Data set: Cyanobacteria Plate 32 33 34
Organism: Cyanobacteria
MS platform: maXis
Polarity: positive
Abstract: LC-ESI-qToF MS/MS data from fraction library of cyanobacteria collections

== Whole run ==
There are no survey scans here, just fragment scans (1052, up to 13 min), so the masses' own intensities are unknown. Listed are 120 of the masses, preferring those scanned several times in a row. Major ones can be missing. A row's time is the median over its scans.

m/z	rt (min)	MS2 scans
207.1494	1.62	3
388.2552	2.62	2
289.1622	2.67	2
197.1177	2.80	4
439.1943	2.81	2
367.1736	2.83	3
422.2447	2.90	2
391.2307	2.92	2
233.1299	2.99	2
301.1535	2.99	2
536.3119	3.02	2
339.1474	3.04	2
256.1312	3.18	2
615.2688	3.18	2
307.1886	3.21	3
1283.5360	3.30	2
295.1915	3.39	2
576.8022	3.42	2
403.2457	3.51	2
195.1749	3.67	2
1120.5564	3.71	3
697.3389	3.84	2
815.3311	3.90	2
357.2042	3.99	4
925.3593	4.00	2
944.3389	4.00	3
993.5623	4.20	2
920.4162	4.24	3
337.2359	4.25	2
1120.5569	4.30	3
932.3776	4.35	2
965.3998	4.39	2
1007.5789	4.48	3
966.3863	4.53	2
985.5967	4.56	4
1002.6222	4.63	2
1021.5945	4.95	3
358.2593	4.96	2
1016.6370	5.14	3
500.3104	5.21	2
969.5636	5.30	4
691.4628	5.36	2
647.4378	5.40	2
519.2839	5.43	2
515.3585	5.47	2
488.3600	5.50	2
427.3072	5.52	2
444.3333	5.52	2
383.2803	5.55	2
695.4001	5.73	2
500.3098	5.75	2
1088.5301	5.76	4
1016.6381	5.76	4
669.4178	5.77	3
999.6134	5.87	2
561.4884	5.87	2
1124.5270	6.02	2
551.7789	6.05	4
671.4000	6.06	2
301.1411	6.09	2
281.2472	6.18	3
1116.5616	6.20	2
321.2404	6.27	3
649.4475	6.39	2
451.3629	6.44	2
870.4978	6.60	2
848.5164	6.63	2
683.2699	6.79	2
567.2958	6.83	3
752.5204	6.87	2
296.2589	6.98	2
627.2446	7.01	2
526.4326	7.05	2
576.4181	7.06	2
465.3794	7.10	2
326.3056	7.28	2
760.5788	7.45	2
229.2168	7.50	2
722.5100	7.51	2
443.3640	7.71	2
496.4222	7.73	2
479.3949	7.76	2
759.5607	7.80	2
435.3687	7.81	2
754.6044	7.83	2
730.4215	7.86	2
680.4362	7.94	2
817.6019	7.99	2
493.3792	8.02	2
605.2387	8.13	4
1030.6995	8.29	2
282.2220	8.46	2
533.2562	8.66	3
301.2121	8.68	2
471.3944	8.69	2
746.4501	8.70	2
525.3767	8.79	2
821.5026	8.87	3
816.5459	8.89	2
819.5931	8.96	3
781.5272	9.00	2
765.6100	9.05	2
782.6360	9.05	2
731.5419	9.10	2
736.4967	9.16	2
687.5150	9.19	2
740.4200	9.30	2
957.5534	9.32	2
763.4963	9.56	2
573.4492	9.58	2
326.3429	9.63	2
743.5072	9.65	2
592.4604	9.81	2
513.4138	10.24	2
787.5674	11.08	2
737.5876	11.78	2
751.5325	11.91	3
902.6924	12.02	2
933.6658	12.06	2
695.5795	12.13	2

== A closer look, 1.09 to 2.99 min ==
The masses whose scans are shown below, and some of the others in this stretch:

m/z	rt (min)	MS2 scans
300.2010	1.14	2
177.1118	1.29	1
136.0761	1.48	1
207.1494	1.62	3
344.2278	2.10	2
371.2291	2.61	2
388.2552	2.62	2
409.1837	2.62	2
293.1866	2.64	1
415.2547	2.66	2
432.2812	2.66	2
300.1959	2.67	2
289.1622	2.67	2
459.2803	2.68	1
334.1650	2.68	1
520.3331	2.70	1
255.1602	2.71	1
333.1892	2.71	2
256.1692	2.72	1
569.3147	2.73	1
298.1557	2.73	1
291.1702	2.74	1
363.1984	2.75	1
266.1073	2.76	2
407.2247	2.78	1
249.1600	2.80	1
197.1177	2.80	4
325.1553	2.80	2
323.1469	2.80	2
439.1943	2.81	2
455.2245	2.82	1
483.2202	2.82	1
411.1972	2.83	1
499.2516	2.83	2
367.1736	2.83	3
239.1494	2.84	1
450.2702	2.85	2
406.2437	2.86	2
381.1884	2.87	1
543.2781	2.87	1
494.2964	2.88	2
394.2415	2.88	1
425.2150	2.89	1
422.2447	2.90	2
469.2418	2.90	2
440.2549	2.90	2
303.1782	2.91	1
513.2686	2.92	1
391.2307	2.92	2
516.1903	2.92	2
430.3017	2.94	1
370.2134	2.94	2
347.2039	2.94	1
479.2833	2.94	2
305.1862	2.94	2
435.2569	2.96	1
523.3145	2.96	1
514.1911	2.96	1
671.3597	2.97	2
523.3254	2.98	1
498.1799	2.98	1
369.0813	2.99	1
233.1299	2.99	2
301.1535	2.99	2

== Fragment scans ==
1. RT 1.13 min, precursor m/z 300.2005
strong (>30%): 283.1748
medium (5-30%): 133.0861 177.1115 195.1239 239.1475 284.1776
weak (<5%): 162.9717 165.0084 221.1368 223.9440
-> C12H26O7, seen as [M+NH4]+; assigned to Hexaethylene glycol, OCCOCCOCCOCCOCCOCCO. Confidence 0.94. Class: Organooxygen compounds.
Candidates for C12H26O7 [M+NH4]+, with the chance of each: Hexaethylene glycol, OCCOCCOCCOCCOCCOCCO (94%) | none of these (6%)
Peak assignments: 133.0861 C6H13O3+ (*CCOCCOCCO) | 239.1475 C10H23O6+ (*OCCOCCOCCOCCOCCO) | 283.1748 C12H27O7+ loss of NH3

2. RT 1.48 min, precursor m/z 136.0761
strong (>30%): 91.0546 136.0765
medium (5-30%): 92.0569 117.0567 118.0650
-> Ion formula C8H10NO+; adduct and structure open. Confidence 1.00.
Peak assignments: 91.0546 C7H7+ loss of CH3NO | 118.0650 C8H8N+ loss of H2O | 136.0765 C8H10NO+ (precursor)

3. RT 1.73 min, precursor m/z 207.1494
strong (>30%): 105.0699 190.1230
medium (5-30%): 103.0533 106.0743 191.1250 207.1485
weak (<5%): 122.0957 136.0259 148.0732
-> [M+H]+ of C12H18N2O; best candidate, uncertain: 4-amino-N-(2-phenylethyl)butanamide, NCCCC(=O)NCCc1ccccc1. Confidence 0.68.
Candidates for C12H18N2O [M+H]+, with the chance of each: 4-amino-N-(2-phenylethyl)butanamide, NCCCC(=O)NCCc1ccccc1 (68%) | none of these (32%)
Peak assignments: 103.0533 C8H7+ | 105.0699 C8H9+ | 190.1230 C12H16NO+ loss of NH3 | 207.1485 C12H19N2O+ (precursor)

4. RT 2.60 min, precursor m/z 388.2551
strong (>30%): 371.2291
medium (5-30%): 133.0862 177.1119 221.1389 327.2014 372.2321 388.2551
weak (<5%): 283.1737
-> [M+NH4]+ of C16H34O9, probably Octaethylene glycol, OCCOCCOCCOCCOCCOCCOCCOCCO. Confidence 0.89. Class: Organooxygen compounds.
Candidates for C16H34O9 [M+NH4]+, with the chance of each: Octaethylene glycol, OCCOCCOCCOCCOCCOCCOCCOCCO (89%) | none of these (11%)
Peak assignments: 133.0862 C6H13O3+ (*CCOCCOCCO) | 177.1119 C8H17O4+ (*CCOCCOCCOCCO) | 327.2014 C14H31O8+ (*OCCOCCOCCOCCOCCOCCOCCO) | 371.2291 C16H35O9+ loss of NH3 | 388.2551 C16H38NO9+ (precursor)

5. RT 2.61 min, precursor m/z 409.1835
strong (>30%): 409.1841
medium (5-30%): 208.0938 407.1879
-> Comes out with scan 4, and together they fit one molecule, C16H34O9, as [M+NH4]+ there and [M+K]+ here. [M+K]+ of C16H34O9, probably Octaethylene glycol, OCCOCCOCCOCCOCCOCCOCCOCCO. Confidence 0.82. Class: Organooxygen compounds. Another ion of the same compound would help confirm this.

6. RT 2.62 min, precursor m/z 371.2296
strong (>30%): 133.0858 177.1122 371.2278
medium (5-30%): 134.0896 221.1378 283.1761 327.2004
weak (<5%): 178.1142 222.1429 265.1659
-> Elutes with scan 4, and together they fit one molecule, C16H34O9, as [M+NH4]+ there and [M+H]+ here. The ion is then C16H35O9+.
Peak assignments: 133.0858 C6H13O3+ | 177.1122 C8H17O4+ | 221.1378 C10H21O5+ | 265.1659 C12H25O6+ | 283.1761 C12H27O7+ loss of C4H8O2 | 327.2004 C14H31O8+ loss of C2H4O | 371.2278 C16H35O9+ (precursor)

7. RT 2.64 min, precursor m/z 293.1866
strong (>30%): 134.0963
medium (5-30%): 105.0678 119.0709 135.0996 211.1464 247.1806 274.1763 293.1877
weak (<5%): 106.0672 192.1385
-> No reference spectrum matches. Formula candidates: C16H25N2O3+, score 0.86. If right, neutral C16H24N2O3, [M+H]+. Assuming C16H25N2O3+: fragments: 247.1806 C15H23N2O+, 192.1385 C12H18NO+, 134.0963 C9H12N+, 119.0709 C5H11O3+.

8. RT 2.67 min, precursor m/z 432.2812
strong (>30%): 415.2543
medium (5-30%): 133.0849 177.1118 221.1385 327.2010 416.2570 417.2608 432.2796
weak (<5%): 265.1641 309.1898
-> [M+NH4]+ of C18H38O10, probably Nonaethylene glycol, OCCOCCOCCOCCOCCOCCOCCOCCOCCO. Confidence 0.85. Class: Organooxygen compounds.
Candidates for C18H38O10 [M+NH4]+, with the chance of each: Nonaethylene glycol, OCCOCCOCCOCCOCCOCCOCCOCCOCCO (85%) | none of these (15%)
Peak assignments: 133.0849 C6H13O3+ (*CCOCCOCCO) | 177.1118 C8H17O4+ (*CCOCCOCCOCCO) | 221.1385 C10H21O5+ (*CCOCCOCCOCCOCCO) | 327.2010 C14H31O8+ (*OCCOCCOCCOCCOCCOCCOCCO) | 415.2543 C18H39O10+ loss of NH3 | 432.2796 C18H42NO10+ (precursor)

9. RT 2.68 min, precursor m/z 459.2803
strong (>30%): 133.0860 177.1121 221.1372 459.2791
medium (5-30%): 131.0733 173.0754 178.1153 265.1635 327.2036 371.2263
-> [M+H]+ of C20H42O11; best candidate, uncertain: decaethylene glycol, OCCOCCOCCOCCOCCOCCOCCOCCOCCOCCO. Confidence 0.62. Class: Organooxygen compounds.
Candidates for C20H42O11 [M+H]+, with the chance of each: decaethylene glycol, OCCOCCOCCOCCOCCOCCOCCOCCOCCOCCO (62%) | none of these (38%)
Peak assignments: 133.0860 C6H13O3+ | 177.1121 C8H17O4+ | 221.1372 C10H21O5+ | 265.1635 C12H25O6+ | 371.2263 C16H35O9+ loss of C4H8O2 | 459.2791 C20H43O11+ (precursor)

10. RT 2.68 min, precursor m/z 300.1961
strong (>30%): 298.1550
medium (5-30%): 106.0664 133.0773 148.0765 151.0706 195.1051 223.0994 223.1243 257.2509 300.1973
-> Ion formula probably C19H26NO2+. Some main peaks are unassigned, so the spectrum may be mixed.

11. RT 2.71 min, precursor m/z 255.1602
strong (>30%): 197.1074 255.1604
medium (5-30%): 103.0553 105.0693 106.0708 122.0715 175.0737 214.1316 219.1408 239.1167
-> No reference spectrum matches. Formula candidates: C15H19N4+, score 0.23. By mass alone: 105.0693 C8H9+.

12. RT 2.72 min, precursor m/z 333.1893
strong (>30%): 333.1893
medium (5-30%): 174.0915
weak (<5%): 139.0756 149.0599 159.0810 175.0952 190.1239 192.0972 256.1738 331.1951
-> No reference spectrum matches. Formula: undetermined.

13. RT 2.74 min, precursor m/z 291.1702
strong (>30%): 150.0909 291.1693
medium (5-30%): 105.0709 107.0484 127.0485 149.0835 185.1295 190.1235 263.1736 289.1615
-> Likely formula C16H22N2O3 ([M+H]+, ion C16H23N2O3+). Confidence 0.91.
Candidates for C16H22N2O3 [M+H]+, with the chance of each: CC(C)CC1NC(=O)C(Cc2ccc(O)cc2)N(C)C1=O (in silico) (13%) | COc1ccc(CC2NC(=O)C(CC(C)C)NC2=O)cc1 (in silico) (3%) | CCC(C)C1NC(=O)C(Cc2ccc(O)cc2)N(C)C1=O (in silico) (3%) | none of these (81%)
Peak assignments: 107.0484 C7H7O+ | 149.0835 C9H11NO+• | 150.0909 C9H12NO+ | 185.1295 C9H17N2O2+ | 190.1235 C12H16NO+ | 263.1736 C15H23N2O2+ loss of CO | 291.1693 C16H23N2O3+ (precursor)

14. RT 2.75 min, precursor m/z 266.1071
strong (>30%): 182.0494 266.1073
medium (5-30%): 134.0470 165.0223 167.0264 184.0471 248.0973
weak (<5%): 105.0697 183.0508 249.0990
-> [M+H]+ of C11H15N5OS, probably CSc1nc(NCC=C(C)CO)c2[nH]cnc2n1. Confidence 0.71. Class: Imidazopyrimidines.
Candidates for C11H15N5OS [M+H]+, with the chance of each: CSc1nc(NCC=C(C)CO)c2[nH]cnc2n1 (71%) | none of these (29%)
Peak assignments: 105.0697 C8H9+ | 165.0223 C6H5N4S+ (*c1nc(SC)nc2nc[nH]c12) | 167.0264 C7H7N2OS+ loss of C4H9N3 | 182.0494 C6H8N5S+ (*Nc1nc(SC)nc2nc[nH]c12) | 248.0973 C11H14N5S+ loss of H2O | 266.1073 C11H16N5OS+ (precursor)

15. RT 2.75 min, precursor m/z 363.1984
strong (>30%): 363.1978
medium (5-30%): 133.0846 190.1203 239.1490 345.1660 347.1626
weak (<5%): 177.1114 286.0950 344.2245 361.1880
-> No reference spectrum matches. Formula: undetermined.

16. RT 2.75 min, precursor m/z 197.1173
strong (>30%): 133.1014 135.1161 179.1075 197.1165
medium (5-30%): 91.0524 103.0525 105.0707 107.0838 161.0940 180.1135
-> [M+H]+ of C11H16O3, probably Loliolide, CC1(C)CC(O)CC2(C)OC(=O)C=C12. A better scan would help confirm this. Confidence 0.82.
Candidates for C11H16O3 [M+H]+, with the chance of each: Loliolide, CC1(C)CC(O)CC2(C)OC(=O)C=C12 (82%) | none of these (18%)
Peak assignments: 105.0707 C8H9+ loss of C3H8O3 | 133.1014 C10H13+ loss of CH2O2 + H2O | 135.1161 C10H15+ loss of CH2O3 | 179.1075 C11H15O2+ loss of H2O | 197.1165 C11H17O3+ (precursor)

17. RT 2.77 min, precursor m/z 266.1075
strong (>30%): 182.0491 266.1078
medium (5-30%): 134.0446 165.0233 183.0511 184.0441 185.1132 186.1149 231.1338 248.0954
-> [M+H]+ of C11H15N5OS, probably CSc1nc(NCC=C(C)CO)c2[nH]cnc2n1. Confidence 0.70. Class: Imidazopyrimidines.
Candidates for C11H15N5OS [M+H]+, with the chance of each: CSc1nc(NCC=C(C)CO)c2[nH]cnc2n1 (70%) | none of these (30%)
Peak assignments: 165.0233 C6H5N4S+ (*c1nc(SC)nc2nc[nH]c12) | 182.0491 C6H8N5S+ (*Nc1nc(SC)nc2nc[nH]c12) | 248.0954 C11H14N5S+ loss of H2O | 266.1078 C11H16N5OS+ (precursor)

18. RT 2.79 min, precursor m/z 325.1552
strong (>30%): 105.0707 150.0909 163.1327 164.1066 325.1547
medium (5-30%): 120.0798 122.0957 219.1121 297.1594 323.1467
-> Likely formula C19H20N2O3 ([M+H]+, ion C19H21N2O3+). Confidence 0.96. Class: Carboxylic acids and derivatives.
Candidates for C19H20N2O3 [M+H]+, with the chance of each: Cyclo(Phenylalanyl-N-methyltyrosyl), CN1C(=O)C(Cc2ccccc2)NC(=O)C1Cc1ccc(O)cc1 (14%) | none of these (86%)
Peak assignments: 105.0707 C8H9+ | 120.0798 C8H10N+ | 122.0957 C8H12N+ | 150.0909 C9H12NO+ | 164.1066 C10H14NO+ | 219.1121 C12H15N2O2+ | 297.1594 C18H21N2O2+ loss of CO | 325.1547 C19H21N2O3+ (precursor)

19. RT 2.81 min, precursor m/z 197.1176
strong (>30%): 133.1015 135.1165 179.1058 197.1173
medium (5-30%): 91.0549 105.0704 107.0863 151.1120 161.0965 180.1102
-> [M+H]+ of C11H16O3, probably Loliolide, CC1(C)CC(O)CC2(C)OC(=O)C=C12. Confidence 0.81. Class: Benzofurans.
Candidates for C11H16O3 [M+H]+, with the chance of each: Loliolide, CC1(C)CC(O)CC2(C)OC(=O)C=C12 (81%) | none of these (19%)
Peak assignments: 91.0549 C7H7+ | 105.0704 C8H9+ loss of C3H8O3 | 107.0863 C8H11+ loss of C3H6O3 | 133.1015 C10H13+ loss of CH2O2 + H2O | 135.1165 C10H15+ loss of CH2O3 | 151.1120 C10H15O+ loss of CH2O2 | 161.0965 C11H13O+ loss of 2 H2O | 179.1058 C11H15O2+ loss of H2O | 197.1173 C11H17O3+ (precursor)

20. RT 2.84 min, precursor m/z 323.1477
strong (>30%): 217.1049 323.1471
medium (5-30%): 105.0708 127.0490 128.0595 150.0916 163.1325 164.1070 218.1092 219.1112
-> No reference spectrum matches. Formula: undetermined. By mass alone: 163.1325 C8H19O3+, 150.0916 C9H12NO+, 105.0708 C8H9+.

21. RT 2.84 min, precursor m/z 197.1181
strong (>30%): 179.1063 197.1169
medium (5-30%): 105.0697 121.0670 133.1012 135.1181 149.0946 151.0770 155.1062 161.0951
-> Tentatively Loliolide, CC1(C)CC(O)CC2(C)OC(=O)C=C12 or a related isomer (C11H16O3, [M+H]+). Confidence 0.64.
Candidates for C11H16O3 [M+H]+, with the chance of each: Loliolide, CC1(C)CC(O)CC2(C)OC(=O)C=C12 (43%) | none of these (57%)
Peak assignments: 105.0697 C8H9+ loss of C3H8O3 | 133.1012 C10H13+ loss of CH2O2 + H2O | 155.1062 C9H15O2+ loss of C2H2O | 161.0951 C11H13O+ loss of 2 H2O | 179.1063 C11H15O2+ loss of H2O | 197.1169 C11H17O3+ (precursor)

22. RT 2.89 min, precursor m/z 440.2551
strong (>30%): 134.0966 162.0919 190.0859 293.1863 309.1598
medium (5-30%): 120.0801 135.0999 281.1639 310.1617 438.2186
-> Likely formula C25H33N3O4 ([M+H]+, ion C25H34N3O4+). Confidence 0.98. Class: Carboxylic acids and derivatives.
Candidates for C25H33N3O4 [M+H]+, with the chance of each: CC(C)CC(NC(=O)C(Cc1ccccc1)N(C)C(=O)C(N)Cc1ccccc1)C(=O)O (in silico) (16%) | CCC(C)C(NC(=O)C(Cc1ccccc1)N(C)C(=O)C(N)Cc1ccccc1)C(=O)O (in silico) (4%) | none of these (80%)
Peak assignments: 120.0801 C8H10N+ | 134.0966 C9H12N+ | 162.0919 C10H12NO+ | 190.0859 C11H12NO2+ | 281.1639 C18H21N2O+ | 293.1863 C16H25N2O3+ | 309.1598 C19H21N2O2+

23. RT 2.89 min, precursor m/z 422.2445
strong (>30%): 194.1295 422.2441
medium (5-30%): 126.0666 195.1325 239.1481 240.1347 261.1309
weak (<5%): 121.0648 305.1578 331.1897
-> Ion formula C25H32N3O3+; adduct and structure open. Another ion of the same compound would help confirm this. Confidence 0.94.
Peak assignments: 126.0666 C5H8N3O+ | 194.1295 C10H16N3O+ | 240.1347 C11H18N3O3+ | 422.2441 C25H32N3O3+ (precursor)

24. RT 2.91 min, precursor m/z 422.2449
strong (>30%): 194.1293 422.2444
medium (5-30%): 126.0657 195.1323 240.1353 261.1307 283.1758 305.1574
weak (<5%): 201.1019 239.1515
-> Ion formula C25H32N3O3+; adduct and structure open. Another ion of the same compound would help confirm this. Confidence 0.94.
Peak assignments: 126.0657 C5H8N3O+ | 194.1293 C10H16N3O+ | 201.1019 C12H13N2O+ | 240.1353 C11H18N3O3+ | 422.2444 C25H32N3O3+ (precursor)

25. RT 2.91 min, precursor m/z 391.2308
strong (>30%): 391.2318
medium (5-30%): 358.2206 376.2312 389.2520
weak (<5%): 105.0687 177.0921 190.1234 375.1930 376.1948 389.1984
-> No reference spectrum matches. Formula: undetermined.

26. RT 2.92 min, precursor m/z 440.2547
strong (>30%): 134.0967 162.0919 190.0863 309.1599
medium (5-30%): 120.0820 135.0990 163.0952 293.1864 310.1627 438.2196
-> Likely formula C25H33N3O4 ([M+H]+, ion C25H34N3O4+). Confidence 0.97. Class: Carboxylic acids and derivatives.
Candidates for C25H33N3O4 [M+H]+, with the chance of each: CC(C)CC(NC(=O)C(Cc1ccccc1)N(C)C(=O)C(N)Cc1ccccc1)C(=O)O (in silico) (16%) | CCC(C)C(NC(=O)C(Cc1ccccc1)N(C)C(=O)C(N)Cc1ccccc1)C(=O)O (in silico) (4%) | none of these (80%)
Peak assignments: 134.0967 C9H12N+ | 162.0919 C10H12NO+ | 190.0863 C11H12NO2+ | 293.1864 C16H25N2O3+ | 309.1599 C19H21N2O2+

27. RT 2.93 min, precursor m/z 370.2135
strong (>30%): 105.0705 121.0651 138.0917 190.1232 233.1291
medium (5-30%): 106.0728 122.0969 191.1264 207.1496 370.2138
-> Likely formula C21H27N3O3 ([M+H]+, ion C21H28N3O3+). Confidence 0.96.
Peak assignments: 105.0705 C8H9+ | 121.0651 C8H9O+ | 122.0969 C8H12N+ | 138.0917 C8H12NO+ | 190.1232 C12H16NO+ | 207.1496 C12H19N2O+ | 233.1291 C13H17N2O2+ | 370.2138 C21H28N3O3+ (precursor)

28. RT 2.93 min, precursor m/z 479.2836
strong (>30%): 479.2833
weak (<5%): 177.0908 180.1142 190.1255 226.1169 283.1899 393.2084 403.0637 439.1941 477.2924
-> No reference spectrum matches. Formula: undetermined.

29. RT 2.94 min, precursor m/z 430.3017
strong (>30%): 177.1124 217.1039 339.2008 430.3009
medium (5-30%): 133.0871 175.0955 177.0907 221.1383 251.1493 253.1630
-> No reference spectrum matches. Formula: undetermined.

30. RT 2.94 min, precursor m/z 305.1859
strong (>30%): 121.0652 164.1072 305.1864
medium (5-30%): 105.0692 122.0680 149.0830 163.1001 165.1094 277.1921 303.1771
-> Likely formula C17H24N2O3 ([M+H]+, ion C17H25N2O3+). Confidence 0.84.
Peak assignments: 105.0692 C8H9+ | 121.0652 C8H9O+ | 149.0830 C9H11NO+• | 163.1001 C10H13NO+• | 164.1072 C10H14NO+ | 277.1921 C16H25N2O2+ loss of CO | 305.1864 C17H25N2O3+ (precursor)

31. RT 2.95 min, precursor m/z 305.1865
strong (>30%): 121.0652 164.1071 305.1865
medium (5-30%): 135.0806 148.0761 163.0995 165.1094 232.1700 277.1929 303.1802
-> Likely formula C17H24N2O3 ([M+H]+, ion C17H25N2O3+). Confidence 0.84.
Peak assignments: 121.0652 C8H9O+ | 135.0806 C9H11O+ | 148.0761 C9H10NO+ | 163.0995 C10H13NO+• | 164.1071 C10H14NO+ | 232.1700 C15H22NO+ loss of C2H3NO2 | 305.1865 C17H25N2O3+ (precursor)

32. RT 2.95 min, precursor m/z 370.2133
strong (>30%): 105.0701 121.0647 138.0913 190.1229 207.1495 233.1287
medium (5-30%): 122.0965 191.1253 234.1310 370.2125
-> Likely formula C21H27N3O3 ([M+H]+, ion C21H28N3O3+). Confidence 0.96.
Peak assignments: 105.0701 C8H9+ | 121.0647 C8H9O+ | 122.0965 C8H12N+ | 138.0913 C8H12NO+ | 190.1229 C12H16NO+ | 207.1495 C12H19N2O+ | 233.1287 C13H17N2O2+ | 370.2125 C21H28N3O3+ (precursor)

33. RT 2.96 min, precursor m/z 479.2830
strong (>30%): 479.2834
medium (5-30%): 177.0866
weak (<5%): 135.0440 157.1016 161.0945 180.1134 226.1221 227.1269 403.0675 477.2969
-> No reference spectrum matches. Formula: undetermined. By mass alone: 157.1016 C12H13+.

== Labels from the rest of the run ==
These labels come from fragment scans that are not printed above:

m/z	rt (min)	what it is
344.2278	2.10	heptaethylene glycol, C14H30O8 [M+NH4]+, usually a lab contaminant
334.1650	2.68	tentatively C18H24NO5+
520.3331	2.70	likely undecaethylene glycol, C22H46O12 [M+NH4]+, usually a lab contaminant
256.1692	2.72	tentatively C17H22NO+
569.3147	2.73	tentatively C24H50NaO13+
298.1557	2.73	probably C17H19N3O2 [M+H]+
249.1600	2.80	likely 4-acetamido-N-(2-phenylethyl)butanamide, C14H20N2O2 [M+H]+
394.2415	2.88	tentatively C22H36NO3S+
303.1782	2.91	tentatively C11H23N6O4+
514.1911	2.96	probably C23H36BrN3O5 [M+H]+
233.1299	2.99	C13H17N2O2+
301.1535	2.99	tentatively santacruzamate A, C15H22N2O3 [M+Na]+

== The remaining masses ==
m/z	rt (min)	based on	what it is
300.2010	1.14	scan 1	Hexaethylene glycol, C12H26O7 [M+NH4]+, usually a lab contaminant
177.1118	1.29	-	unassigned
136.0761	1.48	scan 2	C8H10NO+
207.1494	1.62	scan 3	tentatively 4-amino-N-(2-phenylethyl)butanamide, C12H18N2O [M+H]+
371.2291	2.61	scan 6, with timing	probably [M+H]+ of the molecule that gives 388.2552 (likely Octaethylene glycol), usually a lab contaminant
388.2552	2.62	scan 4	likely Octaethylene glycol, C16H34O9 [M+NH4]+, usually a lab contaminant
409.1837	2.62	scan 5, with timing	probably [M+K]+ of the molecule that gives 388.2552 (likely Octaethylene glycol), usually a lab contaminant
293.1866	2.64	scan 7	unassigned
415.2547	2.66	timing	probably [M+H]+ of the molecule that gives 432.2812 (likely Nonaethylene glycol), usually a lab contaminant
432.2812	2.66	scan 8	likely Nonaethylene glycol, C18H38O10 [M+NH4]+, usually a lab contaminant
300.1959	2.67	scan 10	tentatively C19H26NO2+ (the spectrum may be mixed)
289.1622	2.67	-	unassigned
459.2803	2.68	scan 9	tentatively decaethylene glycol, C20H42O11 [M+H]+, usually a lab contaminant
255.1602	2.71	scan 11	unassigned
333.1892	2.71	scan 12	unassigned
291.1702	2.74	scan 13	probably C16H22N2O3 [M+H]+
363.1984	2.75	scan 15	unassigned
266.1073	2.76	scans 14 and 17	likely CSc1nc(NCC=C(C)CO)c2[nH]cnc2n1, C11H15N5OS [M+H]+
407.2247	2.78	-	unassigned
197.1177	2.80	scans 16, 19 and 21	likely Loliolide, C11H16O3 [M+H]+
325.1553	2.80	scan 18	probably C19H20N2O3 [M+H]+
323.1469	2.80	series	likely a PEG-type polymer or detergent, one of a series with steps of C2H4O
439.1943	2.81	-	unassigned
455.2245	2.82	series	likely a PEG-type polymer or detergent, one of a series with steps of C2H4O
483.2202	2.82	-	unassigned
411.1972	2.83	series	likely a PEG-type polymer or detergent, one of a series with steps of C2H4O
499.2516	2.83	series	likely a PEG-type polymer or detergent, one of a series with steps of C2H4O
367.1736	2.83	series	likely a PEG-type polymer or detergent, one of a series with steps of C2H4O
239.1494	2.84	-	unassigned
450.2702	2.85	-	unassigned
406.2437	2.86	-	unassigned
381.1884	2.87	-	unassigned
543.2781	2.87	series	likely a PEG-type polymer or detergent, one of a series with steps of C2H4O
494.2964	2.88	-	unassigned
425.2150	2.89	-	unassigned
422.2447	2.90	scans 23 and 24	probably C25H32N3O3+
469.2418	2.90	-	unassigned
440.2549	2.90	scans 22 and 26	probably C25H33N3O4 [M+H]+
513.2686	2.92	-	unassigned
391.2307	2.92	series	likely a PEG-type polymer or detergent, one of a series with steps of C2H4O
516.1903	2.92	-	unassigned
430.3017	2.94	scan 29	unassigned
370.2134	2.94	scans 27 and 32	probably C21H27N3O3 [M+H]+
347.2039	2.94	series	likely a PEG-type polymer or detergent, one of a series with steps of C2H4O
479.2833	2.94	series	likely a PEG-type polymer or detergent, one of a series with steps of C2H4O
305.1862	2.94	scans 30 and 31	probably C17H24N2O3 [M+H]+
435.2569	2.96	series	likely a PEG-type polymer or detergent, one of a series with steps of C2H4O
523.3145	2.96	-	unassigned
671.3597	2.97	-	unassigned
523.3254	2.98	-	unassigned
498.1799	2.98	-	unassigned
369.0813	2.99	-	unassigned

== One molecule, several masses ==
- At 2.62 min, 3 masses probably come from one molecule, likely Octaethylene glycol (C16H34O9), usually a lab contaminant: 388.2552 [M+NH4]+, 371.2291 [M+H]+ and 409.1837 [M+K]+.
- At 2.66 min, 2 masses probably come from one molecule, likely Nonaethylene glycol (C18H38O10), usually a lab contaminant: 432.2812 [M+NH4]+ and 415.2547 [M+H]+.